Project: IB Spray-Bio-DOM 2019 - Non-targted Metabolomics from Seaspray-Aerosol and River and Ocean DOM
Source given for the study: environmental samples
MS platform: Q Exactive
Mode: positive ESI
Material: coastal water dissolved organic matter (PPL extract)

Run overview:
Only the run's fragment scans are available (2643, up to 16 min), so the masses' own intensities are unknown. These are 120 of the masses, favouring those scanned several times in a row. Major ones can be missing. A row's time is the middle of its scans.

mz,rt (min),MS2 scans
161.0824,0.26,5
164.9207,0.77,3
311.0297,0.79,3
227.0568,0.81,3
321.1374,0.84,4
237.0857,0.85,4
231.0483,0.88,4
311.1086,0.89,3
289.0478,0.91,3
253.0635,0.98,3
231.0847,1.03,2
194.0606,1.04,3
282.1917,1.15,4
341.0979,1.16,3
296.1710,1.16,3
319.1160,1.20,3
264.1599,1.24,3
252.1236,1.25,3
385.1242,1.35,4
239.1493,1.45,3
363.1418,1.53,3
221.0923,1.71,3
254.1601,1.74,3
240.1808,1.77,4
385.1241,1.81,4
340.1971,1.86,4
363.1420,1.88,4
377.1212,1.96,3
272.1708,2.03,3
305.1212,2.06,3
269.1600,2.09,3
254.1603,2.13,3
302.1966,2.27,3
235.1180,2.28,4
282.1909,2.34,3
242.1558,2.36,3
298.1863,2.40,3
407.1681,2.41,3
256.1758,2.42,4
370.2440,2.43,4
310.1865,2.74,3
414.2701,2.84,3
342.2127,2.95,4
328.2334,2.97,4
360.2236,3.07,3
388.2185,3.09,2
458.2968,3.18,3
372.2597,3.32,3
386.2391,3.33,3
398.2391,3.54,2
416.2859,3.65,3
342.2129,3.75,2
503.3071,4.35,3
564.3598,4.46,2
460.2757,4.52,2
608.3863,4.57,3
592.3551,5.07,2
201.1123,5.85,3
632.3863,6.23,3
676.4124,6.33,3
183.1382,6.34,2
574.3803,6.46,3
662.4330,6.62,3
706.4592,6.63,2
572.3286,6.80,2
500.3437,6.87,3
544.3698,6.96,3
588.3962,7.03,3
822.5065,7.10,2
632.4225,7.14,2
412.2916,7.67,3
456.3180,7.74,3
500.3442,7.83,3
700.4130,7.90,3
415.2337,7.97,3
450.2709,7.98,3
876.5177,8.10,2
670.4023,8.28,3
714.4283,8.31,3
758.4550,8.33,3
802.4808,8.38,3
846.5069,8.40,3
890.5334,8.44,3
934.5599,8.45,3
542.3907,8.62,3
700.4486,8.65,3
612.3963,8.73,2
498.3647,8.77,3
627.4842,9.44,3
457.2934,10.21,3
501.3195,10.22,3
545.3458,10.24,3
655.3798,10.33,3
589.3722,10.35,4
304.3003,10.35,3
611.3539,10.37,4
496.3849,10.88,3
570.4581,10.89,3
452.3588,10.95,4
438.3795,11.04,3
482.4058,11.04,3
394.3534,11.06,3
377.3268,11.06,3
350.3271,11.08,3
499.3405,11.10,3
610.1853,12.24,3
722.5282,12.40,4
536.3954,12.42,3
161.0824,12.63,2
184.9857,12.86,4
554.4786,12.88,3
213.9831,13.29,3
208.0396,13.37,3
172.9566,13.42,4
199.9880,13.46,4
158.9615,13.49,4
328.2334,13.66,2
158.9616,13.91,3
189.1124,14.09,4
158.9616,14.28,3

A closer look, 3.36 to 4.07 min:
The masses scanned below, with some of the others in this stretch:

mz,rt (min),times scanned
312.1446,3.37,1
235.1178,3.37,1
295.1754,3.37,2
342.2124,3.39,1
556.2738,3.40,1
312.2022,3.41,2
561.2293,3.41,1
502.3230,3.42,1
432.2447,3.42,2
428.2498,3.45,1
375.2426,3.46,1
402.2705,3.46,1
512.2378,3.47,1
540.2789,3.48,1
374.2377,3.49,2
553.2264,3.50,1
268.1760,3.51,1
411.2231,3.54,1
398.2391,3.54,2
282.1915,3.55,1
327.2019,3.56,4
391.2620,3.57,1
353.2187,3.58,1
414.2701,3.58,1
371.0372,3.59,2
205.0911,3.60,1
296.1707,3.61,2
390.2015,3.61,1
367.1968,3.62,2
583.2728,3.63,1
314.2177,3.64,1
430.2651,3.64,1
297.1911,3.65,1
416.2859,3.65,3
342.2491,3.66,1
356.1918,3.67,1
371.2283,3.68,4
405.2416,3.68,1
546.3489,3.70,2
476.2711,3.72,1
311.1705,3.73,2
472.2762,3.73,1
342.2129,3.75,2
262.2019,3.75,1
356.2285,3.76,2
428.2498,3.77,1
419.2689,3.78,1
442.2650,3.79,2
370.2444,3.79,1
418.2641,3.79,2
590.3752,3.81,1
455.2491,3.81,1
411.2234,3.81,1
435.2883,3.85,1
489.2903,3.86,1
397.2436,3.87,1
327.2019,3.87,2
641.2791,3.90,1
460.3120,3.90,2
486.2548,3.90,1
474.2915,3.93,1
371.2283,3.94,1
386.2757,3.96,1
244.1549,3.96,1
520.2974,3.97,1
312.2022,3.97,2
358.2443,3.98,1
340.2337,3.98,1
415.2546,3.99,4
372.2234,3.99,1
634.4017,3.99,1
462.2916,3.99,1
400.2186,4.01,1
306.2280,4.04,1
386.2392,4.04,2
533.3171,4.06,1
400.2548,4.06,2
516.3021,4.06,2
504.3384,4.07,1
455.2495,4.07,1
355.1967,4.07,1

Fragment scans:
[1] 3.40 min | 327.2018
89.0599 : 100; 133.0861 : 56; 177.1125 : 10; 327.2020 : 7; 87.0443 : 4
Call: Composition C14H31O8+; not identified further. Likely class: Organooxygen compounds.
Assigned peaks: m/z 327.2020 precursor; m/z 89.0599 C4H9O2+

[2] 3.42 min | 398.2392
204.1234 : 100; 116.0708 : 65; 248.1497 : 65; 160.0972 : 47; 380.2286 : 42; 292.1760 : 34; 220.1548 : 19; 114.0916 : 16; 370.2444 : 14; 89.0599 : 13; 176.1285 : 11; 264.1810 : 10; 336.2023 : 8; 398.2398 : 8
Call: Likely formula C17H35NO9 ([M+H]+, ion C17H36NO9+).
Assigned peaks: m/z 398.2398 precursor; m/z 380.2286 C17H34NO8+ loss of H2O; m/z 370.2444 C16H36NO8+ loss of CO; m/z 336.2023 C15H30NO7+ loss of C2H6O2; m/z 292.1760 C13H26NO6+; m/z 264.1810 C12H26NO5+; m/z 248.1497 C11H22NO5+; m/z 220.1548 C10H22NO4+; m/z 204.1234 C9H18NO4+; m/z 176.1285 C8H18NO3+; m/z 160.0972 C7H14NO3+; m/z 116.0708 C5H10NO2+; m/z 114.0916 C6H12NO+; m/z 89.0599 C4H9O2+
Ranked candidates for C17H35NO9 [M+H]+: O=CN(CCOCCOCCOCCO)CCOCCOCCOCCO (in silico) 12%; none of these 88%

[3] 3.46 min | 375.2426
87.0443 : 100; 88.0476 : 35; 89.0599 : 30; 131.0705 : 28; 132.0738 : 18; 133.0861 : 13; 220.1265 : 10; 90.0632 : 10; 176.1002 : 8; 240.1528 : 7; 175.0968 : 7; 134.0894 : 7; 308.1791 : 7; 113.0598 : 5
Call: Likely formula C15H32O9 ([M+NH4]+, ion C15H36NO9+). The selected precursor is its M+1 isotope peak.

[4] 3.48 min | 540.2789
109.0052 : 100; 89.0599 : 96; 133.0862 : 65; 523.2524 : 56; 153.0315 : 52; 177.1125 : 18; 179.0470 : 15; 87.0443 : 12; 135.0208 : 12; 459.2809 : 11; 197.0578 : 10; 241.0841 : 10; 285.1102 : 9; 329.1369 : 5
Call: Mass differences fit NH3 to 523.2524. Candidate ion formulas, none certain: C25H43NNaO10+ 0.56. If right, neutral C25H43NO10, [M+Na]+. Assuming C25H43NNaO10+: peaks explained: 523.2524 C25H40NaO10+, 89.0599 C4H9O2+, 87.0443 C4H7O2+.

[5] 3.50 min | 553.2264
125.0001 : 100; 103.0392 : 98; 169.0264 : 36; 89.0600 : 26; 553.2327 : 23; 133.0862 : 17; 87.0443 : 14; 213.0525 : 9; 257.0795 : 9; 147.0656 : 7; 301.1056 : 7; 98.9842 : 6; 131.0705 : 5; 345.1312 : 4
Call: Fragments with one fitting formula: 147.0656 C6H11O4+, 131.0705 C6H11O3+, 103.0392 C4H7O3+, 89.0600 C4H9O2+, 87.0443 C4H7O2+. Candidate ion formulas, none certain: C25H38NaO12+ 0.28; C20H42O15P+ 0.14.

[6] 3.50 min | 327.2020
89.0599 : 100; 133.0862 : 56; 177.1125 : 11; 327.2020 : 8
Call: Composition C14H31O8+; not identified further.
Assigned peaks: m/z 327.2020 precursor; m/z 89.0599 C4H9O2+

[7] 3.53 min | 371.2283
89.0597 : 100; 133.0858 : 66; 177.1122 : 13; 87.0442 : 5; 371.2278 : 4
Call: Composition C16H35O9+; not identified further. Likely class: Organooxygen compounds.
Assigned peaks: m/z 371.2278 precursor; m/z 89.0597 C4H9O2+; m/z 87.0442 C4H7O2+

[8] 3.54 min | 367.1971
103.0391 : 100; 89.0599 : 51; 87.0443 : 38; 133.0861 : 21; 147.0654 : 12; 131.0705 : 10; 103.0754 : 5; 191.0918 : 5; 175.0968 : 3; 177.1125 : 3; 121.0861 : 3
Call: Likely formula C16H30O9 ([M+H]+, ion C16H31O9+).
Assigned peaks: m/z 191.0918 C8H15O5+; m/z 147.0654 C6H11O4+; m/z 131.0705 C6H11O3+; m/z 103.0754 C5H11O2+; m/z 103.0391 C4H7O3+; m/z 89.0599 C4H9O2+; m/z 87.0443 C4H7O2+
Ranked candidates for C16H30O9 [M+H]+: O=C1COCCOCCOCCOCCOCCOCCOCCO1 (in silico) 17%; none of these 83%

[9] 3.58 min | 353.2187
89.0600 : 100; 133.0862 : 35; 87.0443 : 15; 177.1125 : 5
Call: Composition C16H33O8+; not identified further.
Assigned peaks: m/z 89.0600 C4H9O2+; m/z 87.0443 C4H7O2+
Ranked candidates: Octaethylene glycol, OCCOCCOCCOCCOCCOCCOCCOCCO as [M+H-H2O]+ 40%; 1,4,7,10,13,16,19,22-octaoxacyclotetracosane, C1COCCOCCOCCOCCOCCOCCOCCO1 as [M+H]+ 39%; none of these 21%

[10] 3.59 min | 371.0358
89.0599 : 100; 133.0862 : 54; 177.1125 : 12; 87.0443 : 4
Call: Formula only (level 4): C9H17O12P, [M+Na]+.
Assigned peaks: m/z 89.0599 C4H9O2+; m/z 87.0443 C4H7O2+

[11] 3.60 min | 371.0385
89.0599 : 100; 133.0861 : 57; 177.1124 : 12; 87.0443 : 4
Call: Fragments with one fitting formula: 89.0599 C4H9O2+. Candidate ion formulas, none certain: C8H18N2NaO9P2+ 0.08.

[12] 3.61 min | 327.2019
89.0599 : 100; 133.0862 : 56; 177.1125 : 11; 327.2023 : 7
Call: Composition C14H31O8+; not identified further. Likely class: Organooxygen compounds.
Assigned peaks: m/z 327.2023 precursor; m/z 89.0599 C4H9O2+

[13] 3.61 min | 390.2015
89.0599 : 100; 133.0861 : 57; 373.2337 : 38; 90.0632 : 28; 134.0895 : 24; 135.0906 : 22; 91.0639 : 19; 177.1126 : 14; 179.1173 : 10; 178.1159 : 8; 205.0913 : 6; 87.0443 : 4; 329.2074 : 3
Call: Fragments with one fitting formula: 89.0599 C4H9O2+.

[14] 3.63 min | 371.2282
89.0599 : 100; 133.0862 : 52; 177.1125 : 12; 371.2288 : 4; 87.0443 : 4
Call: Composition C16H35O9+; not identified further. Likely class: Organooxygen compounds.
Assigned peaks: m/z 371.2288 precursor; m/z 89.0599 C4H9O2+

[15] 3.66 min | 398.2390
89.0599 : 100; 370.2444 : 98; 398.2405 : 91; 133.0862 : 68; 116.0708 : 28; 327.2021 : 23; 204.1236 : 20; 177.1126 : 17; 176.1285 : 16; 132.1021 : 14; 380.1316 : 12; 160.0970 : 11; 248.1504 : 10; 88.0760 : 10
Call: Likely formula C17H35NO9 ([M+H]+, ion C17H36NO9+).
Assigned peaks: m/z 398.2405 precursor; m/z 370.2444 C16H36NO8+ loss of CO; m/z 327.2021 C14H31O8+ loss of C3H5NO; m/z 248.1504 C11H22NO5+; m/z 204.1236 C9H18NO4+; m/z 176.1285 C8H18NO3+; m/z 160.0970 C7H14NO3+; m/z 132.1021 C6H14NO2+; m/z 116.0708 C5H10NO2+; m/z 89.0599 C4H9O2+; m/z 88.0760 C4H10NO+

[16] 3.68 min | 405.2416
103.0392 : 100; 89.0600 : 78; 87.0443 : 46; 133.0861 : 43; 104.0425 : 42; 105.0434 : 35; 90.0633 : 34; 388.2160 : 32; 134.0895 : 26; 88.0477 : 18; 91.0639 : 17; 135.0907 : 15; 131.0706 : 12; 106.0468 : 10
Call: Mass differences fit NH3 to 388.2160. Fragments with one fitting formula: 131.0706 C6H11O3+, 103.0392 C4H7O3+, 89.0600 C4H9O2+, 87.0443 C4H7O2+. Candidate ion formulas, none certain: C19H37N2O5S+ 0.31.

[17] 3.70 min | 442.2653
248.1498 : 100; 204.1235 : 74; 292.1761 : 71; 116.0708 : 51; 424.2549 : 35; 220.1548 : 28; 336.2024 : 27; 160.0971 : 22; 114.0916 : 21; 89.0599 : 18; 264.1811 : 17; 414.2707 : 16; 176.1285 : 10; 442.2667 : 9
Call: Tentative composition C19H40NO10+.
Assigned peaks: m/z 442.2667 precursor; m/z 424.2549 C19H38NO9+ loss of H2O; m/z 414.2707 C18H40NO9+ loss of CO; m/z 336.2024 C15H30NO7+; m/z 292.1761 C13H26NO6+; m/z 264.1811 C12H26NO5+; m/z 248.1498 C11H22NO5+; m/z 220.1548 C10H22NO4+; m/z 204.1235 C9H18NO4+; m/z 176.1285 C8H18NO3+; m/z 160.0971 C7H14NO3+; m/z 116.0708 C5H10NO2+; m/z 114.0916 C6H12NO+; m/z 89.0599 C4H9O2+

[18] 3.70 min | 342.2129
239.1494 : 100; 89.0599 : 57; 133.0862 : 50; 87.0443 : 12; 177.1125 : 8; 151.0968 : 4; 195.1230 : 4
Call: Likely formula C14H28O8 ([M+NH4]+, ion C14H32NO8+).
Assigned peaks: m/z 239.1494 C10H23O6+; m/z 151.0968 C6H15O4+; m/z 89.0599 C4H9O2+; m/z 87.0443 C4H7O2+
Ranked candidates for C14H28O8 [M+NH4]+: COC(=O)CCOCCOCCOCCOCCOCCO 5%; CC(C)(OCCOCCOCCOCCOCCO)C(=O)O (in silico) 4%; formylmethyl hexaethylene glycol, O=CCOCCOCCOCCOCCOCCOCCO 3%; none of these 88%

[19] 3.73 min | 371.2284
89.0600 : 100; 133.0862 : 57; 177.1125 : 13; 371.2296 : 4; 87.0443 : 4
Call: Composition C16H35O9+; not identified further. Likely class: Organooxygen compounds.
Assigned peaks: m/z 371.2296 precursor; m/z 89.0600 C4H9O2+; m/z 87.0443 C4H7O2+

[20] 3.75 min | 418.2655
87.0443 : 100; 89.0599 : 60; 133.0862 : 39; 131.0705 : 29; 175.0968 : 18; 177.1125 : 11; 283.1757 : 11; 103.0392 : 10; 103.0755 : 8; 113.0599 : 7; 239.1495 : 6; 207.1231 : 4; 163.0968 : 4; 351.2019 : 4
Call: Likely formula C17H36O10 ([M+NH4]+, ion C17H40NO10+).
Assigned peaks: m/z 283.1757 C12H27O7+; m/z 239.1495 C10H23O6+; m/z 207.1231 C9H19O5+; m/z 175.0968 C8H15O4+; m/z 163.0968 C7H15O4+; m/z 131.0705 C6H11O3+; m/z 113.0599 C6H9O2+; m/z 103.0755 C5H11O2+; m/z 103.0392 C4H7O3+; m/z 89.0599 C4H9O2+; m/z 87.0443 C4H7O2+

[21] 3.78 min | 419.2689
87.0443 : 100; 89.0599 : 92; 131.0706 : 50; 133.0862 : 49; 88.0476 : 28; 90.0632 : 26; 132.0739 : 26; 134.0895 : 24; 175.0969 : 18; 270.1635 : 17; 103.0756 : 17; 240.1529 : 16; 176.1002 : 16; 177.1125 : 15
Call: Tentative composition C17H40NO10+. The selected precursor is its M+1 isotope peak.

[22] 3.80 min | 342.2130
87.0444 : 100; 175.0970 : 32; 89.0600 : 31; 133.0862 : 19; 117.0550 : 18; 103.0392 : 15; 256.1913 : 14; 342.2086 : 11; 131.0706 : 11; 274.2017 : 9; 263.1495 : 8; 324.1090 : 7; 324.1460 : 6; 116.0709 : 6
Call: Likely formula C14H28O8 ([M+NH4]+, ion C14H32NO8+).
Assigned peaks: m/z 263.1495 C12H23O6+; m/z 175.0970 C8H15O4+; m/z 131.0706 C6H11O3+; m/z 117.0550 C5H9O3+; m/z 103.0392 C4H7O3+; m/z 89.0600 C4H9O2+; m/z 87.0444 C4H7O2+
Ranked candidates for C14H28O8 [M+NH4]+: formylmethyl hexaethylene glycol, O=CCOCCOCCOCCOCCOCCOCCO 19%; O=C(O)CCCOCCOCCOCCOCCOCCO (in silico) 4%; 1,4,7,10,13,16-hexaoxacycloicosane-18,19-diol, OC1COCCOCCOCCOCCOCCOCC1O 4%; none of these 73%

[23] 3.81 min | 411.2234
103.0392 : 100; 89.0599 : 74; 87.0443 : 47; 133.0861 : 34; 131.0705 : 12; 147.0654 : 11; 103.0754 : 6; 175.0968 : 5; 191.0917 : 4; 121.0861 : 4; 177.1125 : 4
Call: Likely formula C18H34O10 ([M+H]+, ion C18H35O10+).
Assigned peaks: m/z 191.0917 C8H15O5+; m/z 175.0968 C8H15O4+; m/z 147.0654 C6H11O4+; m/z 131.0705 C6H11O3+; m/z 103.0754 C5H11O2+; m/z 103.0392 C4H7O3+; m/z 89.0599 C4H9O2+; m/z 87.0443 C4H7O2+
Ranked candidates for C18H34O10 [M+H]+: O=C1COCCOCCOCCOCCOCCOCCOCCOCCO1 (in silico) 15%; none of these 85%

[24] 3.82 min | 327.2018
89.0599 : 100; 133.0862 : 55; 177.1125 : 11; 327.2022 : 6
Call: [M+H]+ of C14H30O8: heptaethylene glycol, OCCOCCOCCOCCOCCOCCOCCO. Likely class: Organooxygen compounds.
Assigned peaks: m/z 327.2022 precursor; m/z 89.0599 C4H9O2+ (piece *CCOCCO)
Ranked candidates for C14H30O8 [M+H]+: heptaethylene glycol, OCCOCCOCCOCCOCCOCCOCCO 98%; none of these 2%

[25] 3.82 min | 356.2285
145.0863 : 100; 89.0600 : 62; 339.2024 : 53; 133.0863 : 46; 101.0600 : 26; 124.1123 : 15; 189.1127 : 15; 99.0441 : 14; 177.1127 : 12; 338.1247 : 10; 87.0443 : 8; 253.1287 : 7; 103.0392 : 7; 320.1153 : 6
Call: Composition C15H34NO8+; not identified further.
Assigned peaks: m/z 339.2024 C15H31O8+ loss of NH3; m/z 253.1287 C10H21O7+; m/z 189.1127 C9H17O4+; m/z 145.0863 C7H13O3+; m/z 103.0392 C4H7O3+; m/z 101.0600 C5H9O2+; m/z 99.0441 C5H7O2+; m/z 89.0600 C4H9O2+; m/z 87.0443 C4H7O2+

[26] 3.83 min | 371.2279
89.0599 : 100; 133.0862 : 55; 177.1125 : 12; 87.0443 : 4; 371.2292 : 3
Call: Composition C16H35O9+; not identified further. Likely class: Organooxygen compounds.
Assigned peaks: m/z 371.2292 precursor; m/z 89.0599 C4H9O2+; m/z 87.0443 C4H7O2+

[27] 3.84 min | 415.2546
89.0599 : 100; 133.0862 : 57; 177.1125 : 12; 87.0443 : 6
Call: C18H38O10, [M+H]+: Nonaethylene glycol or an isomer (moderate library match). OCCOCCOCCOCCOCCOCCOCCOCCOCCO.
Assigned peaks: m/z 89.0599 C4H9O2+; m/z 87.0443 C4H7O2+

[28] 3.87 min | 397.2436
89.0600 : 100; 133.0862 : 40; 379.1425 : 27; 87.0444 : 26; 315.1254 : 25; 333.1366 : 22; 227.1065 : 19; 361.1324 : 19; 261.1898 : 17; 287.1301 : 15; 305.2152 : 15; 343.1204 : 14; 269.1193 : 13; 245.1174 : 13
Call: Tentative composition C18H37O9+.

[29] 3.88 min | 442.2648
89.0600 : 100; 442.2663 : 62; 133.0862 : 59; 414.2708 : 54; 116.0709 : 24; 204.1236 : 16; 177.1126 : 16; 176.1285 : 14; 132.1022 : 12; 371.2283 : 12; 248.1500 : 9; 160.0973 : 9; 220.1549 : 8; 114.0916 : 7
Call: Likely formula C19H39NO10 ([M+H]+, ion C19H40NO10+). This scan alone may not settle the call.
Assigned peaks: m/z 442.2663 precursor; m/z 414.2708 C18H40NO9+ loss of CO; m/z 371.2283 C16H35O9+ loss of C3H5NO; m/z 248.1500 C11H22NO5+; m/z 220.1549 C10H22NO4+; m/z 204.1236 C9H18NO4+; m/z 176.1285 C8H18NO3+; m/z 160.0973 C7H14NO3+; m/z 132.1022 C6H14NO2+; m/z 116.0709 C5H10NO2+; m/z 114.0916 C6H12NO+; m/z 89.0600 C4H9O2+
Ranked candidates for C19H39NO10 [M+H]+: O=CN(CCOCCOCCOCCO)CCOCCOCCOCCOCCO (in silico) 13%; none of these 87%

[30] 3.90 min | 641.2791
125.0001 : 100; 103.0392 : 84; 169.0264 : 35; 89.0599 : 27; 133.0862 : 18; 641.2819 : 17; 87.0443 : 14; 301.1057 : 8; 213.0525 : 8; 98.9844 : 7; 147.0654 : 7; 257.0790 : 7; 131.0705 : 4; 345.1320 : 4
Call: Fragments with one fitting formula: 147.0654 C6H11O4+, 103.0392 C4H7O3+, 89.0599 C4H9O2+, 87.0443 C4H7O2+. Candidate ion formulas, none certain: C29H46NaO14+ 0.23; C24H50O17P+ 0.11.

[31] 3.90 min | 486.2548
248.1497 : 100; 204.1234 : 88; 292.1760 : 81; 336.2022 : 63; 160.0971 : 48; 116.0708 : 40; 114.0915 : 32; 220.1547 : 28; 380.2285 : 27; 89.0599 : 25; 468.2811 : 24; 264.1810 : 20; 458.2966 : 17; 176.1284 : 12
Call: Tentative composition C20H40NO12+.
Assigned peaks: m/z 380.2285 C17H34NO8+; m/z 336.2022 C15H30NO7+; m/z 292.1760 C13H26NO6+; m/z 264.1810 C12H26NO5+; m/z 248.1497 C11H22NO5+; m/z 220.1547 C10H22NO4+; m/z 204.1234 C9H18NO4+; m/z 176.1284 C8H18NO3+; m/z 160.0971 C7H14NO3+; m/z 89.0599 C4H9O2+

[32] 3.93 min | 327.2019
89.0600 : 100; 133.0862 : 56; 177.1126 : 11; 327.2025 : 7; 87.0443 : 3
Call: Composition C14H31O8+; not identified further. Likely class: Organooxygen compounds.
Assigned peaks: m/z 327.2025 precursor; m/z 89.0600 C4H9O2+

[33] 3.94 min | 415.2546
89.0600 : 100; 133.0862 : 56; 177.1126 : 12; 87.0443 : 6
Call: Level 3: C18H38O10 | [M+H]+ | Nonaethylene glycol or isomer | OCCOCCOCCOCCOCCOCCOCCOCCOCCO.
Assigned peaks: m/z 89.0600 C4H9O2+; m/z 87.0443 C4H7O2+

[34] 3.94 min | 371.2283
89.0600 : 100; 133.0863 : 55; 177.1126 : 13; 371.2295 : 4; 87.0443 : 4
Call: Composition C16H35O9+; not identified further. Likely class: Organooxygen compounds.
Assigned peaks: m/z 371.2295 precursor; m/z 89.0600 C4H9O2+; m/z 87.0443 C4H7O2+

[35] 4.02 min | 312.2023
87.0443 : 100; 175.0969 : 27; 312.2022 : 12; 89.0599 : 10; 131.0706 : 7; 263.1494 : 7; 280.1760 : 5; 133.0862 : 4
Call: Likely formula C13H26O7 ([M+NH4]+, ion C13H30NO7+).
Assigned peaks: m/z 312.2022 precursor; m/z 280.1760 C12H26NO6+ loss of CH4O; m/z 263.1494 C12H23O6+; m/z 131.0706 C6H11O3+; m/z 89.0599 C4H9O2+; m/z 87.0443 C4H7O2+
Ranked candidates for C13H26O7 [M+NH4]+: COCCOCCOCCOCCOCCOC(C)=O 18%; 2-methoxy-1,4,7,10,13,16-hexaoxacyclooctadecane, COC1COCCOCCOCCOCCOCCO1 7%; COCCOCCOCCOCCOCCOCC=O 3%; none of these 72%

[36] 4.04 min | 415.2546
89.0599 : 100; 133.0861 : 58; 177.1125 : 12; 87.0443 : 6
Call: Tentative: Nonaethylene glycol (C18H38O10, [M+H]+), OCCOCCOCCOCCOCCOCCOCCOCCOCCO, or a close isomer. Belongs to Organic oxygen compounds / Organooxygen compounds.
Assigned peaks: m/z 89.0599 C4H9O2+; m/z 87.0443 C4H7O2+

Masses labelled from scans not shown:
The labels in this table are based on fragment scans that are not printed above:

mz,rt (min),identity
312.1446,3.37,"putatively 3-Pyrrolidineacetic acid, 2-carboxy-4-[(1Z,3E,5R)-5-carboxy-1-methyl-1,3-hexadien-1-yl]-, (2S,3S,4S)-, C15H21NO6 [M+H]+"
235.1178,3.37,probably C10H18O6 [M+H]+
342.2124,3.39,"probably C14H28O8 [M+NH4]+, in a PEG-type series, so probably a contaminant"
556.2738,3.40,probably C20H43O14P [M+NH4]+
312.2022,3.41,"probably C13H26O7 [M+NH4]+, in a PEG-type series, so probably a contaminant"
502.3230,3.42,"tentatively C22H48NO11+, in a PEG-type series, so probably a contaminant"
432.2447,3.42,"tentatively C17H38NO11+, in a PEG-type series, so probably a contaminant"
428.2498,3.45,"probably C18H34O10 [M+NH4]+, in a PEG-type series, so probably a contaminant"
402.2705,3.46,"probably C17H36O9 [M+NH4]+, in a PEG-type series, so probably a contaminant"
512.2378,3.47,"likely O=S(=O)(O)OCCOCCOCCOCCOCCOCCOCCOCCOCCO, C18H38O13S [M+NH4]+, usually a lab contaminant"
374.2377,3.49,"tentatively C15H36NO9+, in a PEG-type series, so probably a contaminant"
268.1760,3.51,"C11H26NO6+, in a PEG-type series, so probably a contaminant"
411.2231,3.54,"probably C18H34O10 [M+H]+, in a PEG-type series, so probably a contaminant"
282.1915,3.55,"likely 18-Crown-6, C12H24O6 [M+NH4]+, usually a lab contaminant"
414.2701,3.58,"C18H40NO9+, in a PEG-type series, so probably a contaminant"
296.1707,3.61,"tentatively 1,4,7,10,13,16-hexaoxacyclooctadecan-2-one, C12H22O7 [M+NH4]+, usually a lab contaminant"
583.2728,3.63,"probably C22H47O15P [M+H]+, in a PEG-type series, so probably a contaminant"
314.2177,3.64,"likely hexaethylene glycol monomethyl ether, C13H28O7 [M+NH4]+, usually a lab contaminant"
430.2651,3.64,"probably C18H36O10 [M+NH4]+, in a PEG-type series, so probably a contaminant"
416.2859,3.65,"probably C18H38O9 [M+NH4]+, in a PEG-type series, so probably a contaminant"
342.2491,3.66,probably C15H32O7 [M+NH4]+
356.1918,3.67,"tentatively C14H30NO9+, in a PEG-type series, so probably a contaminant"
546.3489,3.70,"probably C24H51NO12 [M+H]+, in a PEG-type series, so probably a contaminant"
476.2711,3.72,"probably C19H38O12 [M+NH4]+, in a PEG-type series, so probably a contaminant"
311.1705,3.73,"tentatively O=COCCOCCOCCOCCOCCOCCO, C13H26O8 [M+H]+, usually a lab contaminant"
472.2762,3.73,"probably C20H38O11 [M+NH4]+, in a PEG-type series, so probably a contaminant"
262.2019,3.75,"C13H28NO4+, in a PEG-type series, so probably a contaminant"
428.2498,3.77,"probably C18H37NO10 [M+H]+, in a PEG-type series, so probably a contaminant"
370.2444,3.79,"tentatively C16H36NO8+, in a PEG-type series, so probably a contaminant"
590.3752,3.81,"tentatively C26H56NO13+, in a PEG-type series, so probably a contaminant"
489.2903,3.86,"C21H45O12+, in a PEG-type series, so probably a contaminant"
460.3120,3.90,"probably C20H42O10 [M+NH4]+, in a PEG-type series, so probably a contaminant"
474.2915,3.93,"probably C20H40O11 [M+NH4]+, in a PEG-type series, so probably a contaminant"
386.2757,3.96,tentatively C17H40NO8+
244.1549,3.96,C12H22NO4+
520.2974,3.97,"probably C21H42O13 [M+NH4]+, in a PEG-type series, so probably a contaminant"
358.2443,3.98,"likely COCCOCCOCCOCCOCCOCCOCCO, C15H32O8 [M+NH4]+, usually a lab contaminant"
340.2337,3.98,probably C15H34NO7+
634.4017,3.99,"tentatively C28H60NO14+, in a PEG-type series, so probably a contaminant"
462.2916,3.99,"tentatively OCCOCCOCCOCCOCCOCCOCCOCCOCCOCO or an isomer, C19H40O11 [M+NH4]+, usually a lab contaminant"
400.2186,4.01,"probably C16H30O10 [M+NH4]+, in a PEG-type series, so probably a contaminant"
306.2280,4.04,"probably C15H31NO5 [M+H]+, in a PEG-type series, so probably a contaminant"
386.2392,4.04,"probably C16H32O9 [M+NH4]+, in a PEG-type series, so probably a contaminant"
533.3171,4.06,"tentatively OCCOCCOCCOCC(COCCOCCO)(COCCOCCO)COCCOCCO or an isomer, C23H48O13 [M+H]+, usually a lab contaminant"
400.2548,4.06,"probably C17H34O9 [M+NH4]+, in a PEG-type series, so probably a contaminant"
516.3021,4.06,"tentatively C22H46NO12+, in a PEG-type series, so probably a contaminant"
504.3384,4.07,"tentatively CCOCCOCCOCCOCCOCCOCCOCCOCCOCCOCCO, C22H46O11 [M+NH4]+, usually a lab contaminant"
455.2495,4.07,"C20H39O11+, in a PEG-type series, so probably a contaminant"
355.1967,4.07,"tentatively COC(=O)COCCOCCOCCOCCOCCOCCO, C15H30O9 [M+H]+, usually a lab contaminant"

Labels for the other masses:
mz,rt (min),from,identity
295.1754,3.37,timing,"probably [M+H]+ of the molecule that gives 312.2022 (C13H26O7), in a PEG-type series, so probably a contaminant"
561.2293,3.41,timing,probably [M+Na]+ of the molecule that gives 556.2738 (C20H43O14P)
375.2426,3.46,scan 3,perhaps an isotope peak of C15H36NO9+
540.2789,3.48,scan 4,unassigned
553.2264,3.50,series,"likely an ethoxylated polymer, one of a series with steps of C2H4O"
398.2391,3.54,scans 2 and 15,"probably C17H35NO9 [M+H]+, in a PEG-type series, so probably a contaminant"
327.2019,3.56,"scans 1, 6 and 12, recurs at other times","C14H31O8+ (perhaps background, or a peak's tail)"
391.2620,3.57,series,"likely an ethoxylated polymer, one of a series with steps of C2H4O"
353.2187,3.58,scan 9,"C16H33O8+, in a PEG-type series, so probably a contaminant"
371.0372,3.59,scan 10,probably C9H17O12P [M+Na]+
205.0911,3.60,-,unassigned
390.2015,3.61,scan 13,unassigned
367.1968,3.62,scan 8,"probably C16H30O9 [M+H]+, in a PEG-type series, so probably a contaminant"
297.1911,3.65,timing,"probably [M+H]+ of the molecule that gives 314.2177 (likely hexaethylene glycol monomethyl ether), usually a lab contaminant"
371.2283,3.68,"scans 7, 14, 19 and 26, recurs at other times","C16H35O9+ (perhaps background, or a peak's tail)"
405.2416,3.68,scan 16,unassigned
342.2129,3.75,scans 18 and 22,"probably C14H28O8 [M+NH4]+, in a PEG-type series, so probably a contaminant"
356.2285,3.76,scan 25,"C15H34NO8+, in a PEG-type series, so probably a contaminant"
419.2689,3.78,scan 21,perhaps an isotope peak of C17H40NO10+
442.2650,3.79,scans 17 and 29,"probably C19H39NO10 [M+H]+, in a PEG-type series, so probably a contaminant"
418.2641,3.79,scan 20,"probably C17H36O10 [M+NH4]+, in a PEG-type series, so probably a contaminant"
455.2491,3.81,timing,"probably [M+H]+ of the molecule that gives 472.2762 (C20H38O11), in a PEG-type series, so probably a contaminant"
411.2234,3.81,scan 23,"probably C18H34O10 [M+H]+, in a PEG-type series, so probably a contaminant"
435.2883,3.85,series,"likely an ethoxylated polymer, one of a series with steps of C2H4O"
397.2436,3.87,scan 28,"tentatively C18H37O9+, in a PEG-type series, so probably a contaminant"
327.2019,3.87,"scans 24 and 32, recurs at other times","heptaethylene glycol, C14H30O8 [M+H]+, usually a lab contaminant (perhaps background, or a peak's tail)"
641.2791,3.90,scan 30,unassigned
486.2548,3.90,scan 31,tentatively C20H40NO12+
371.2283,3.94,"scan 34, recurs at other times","C16H35O9+ (perhaps background, or a peak's tail)"
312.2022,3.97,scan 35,"probably C13H26O7 [M+NH4]+, in a PEG-type series, so probably a contaminant"
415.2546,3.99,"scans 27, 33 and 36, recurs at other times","tentatively Nonaethylene glycol or an isomer, C18H38O10 [M+H]+, usually a lab contaminant (perhaps background, or a peak's tail)"
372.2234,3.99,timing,"probably [M+NH4]+ of the molecule that gives 355.1967 (tentatively COC(=O)COCCOCCOCCOCCOCCOCCO), usually a lab contaminant"

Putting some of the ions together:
- At 3.40 min, 2 masses probably come from one molecule, C20H43O14P: 556.2738 [M+NH4]+ and 561.2293 [M+Na]+.
- At 3.41 min, 2 masses probably come from one molecule, C13H26O7, in a PEG-type series, so probably a contaminant: 312.2022 [M+NH4]+ and 295.1754 [M+H]+.
- At 3.64 min, 2 masses probably come from one molecule, likely hexaethylene glycol monomethyl ether (C13H28O7), usually a lab contaminant: 314.2177 [M+NH4]+ and 297.1911 [M+H]+.
- At 3.73 min, 2 masses probably come from one molecule, C20H38O11, in a PEG-type series, so probably a contaminant: 472.2762 [M+NH4]+ and 455.2491 [M+H]+.
- At 4.07 min, 2 masses probably come from one molecule, tentatively COC(=O)COCCOCCOCCOCCOCCOCCO (C15H30O9), usually a lab contaminant: 355.1967 [M+H]+ and 372.2234 [M+NH4]+.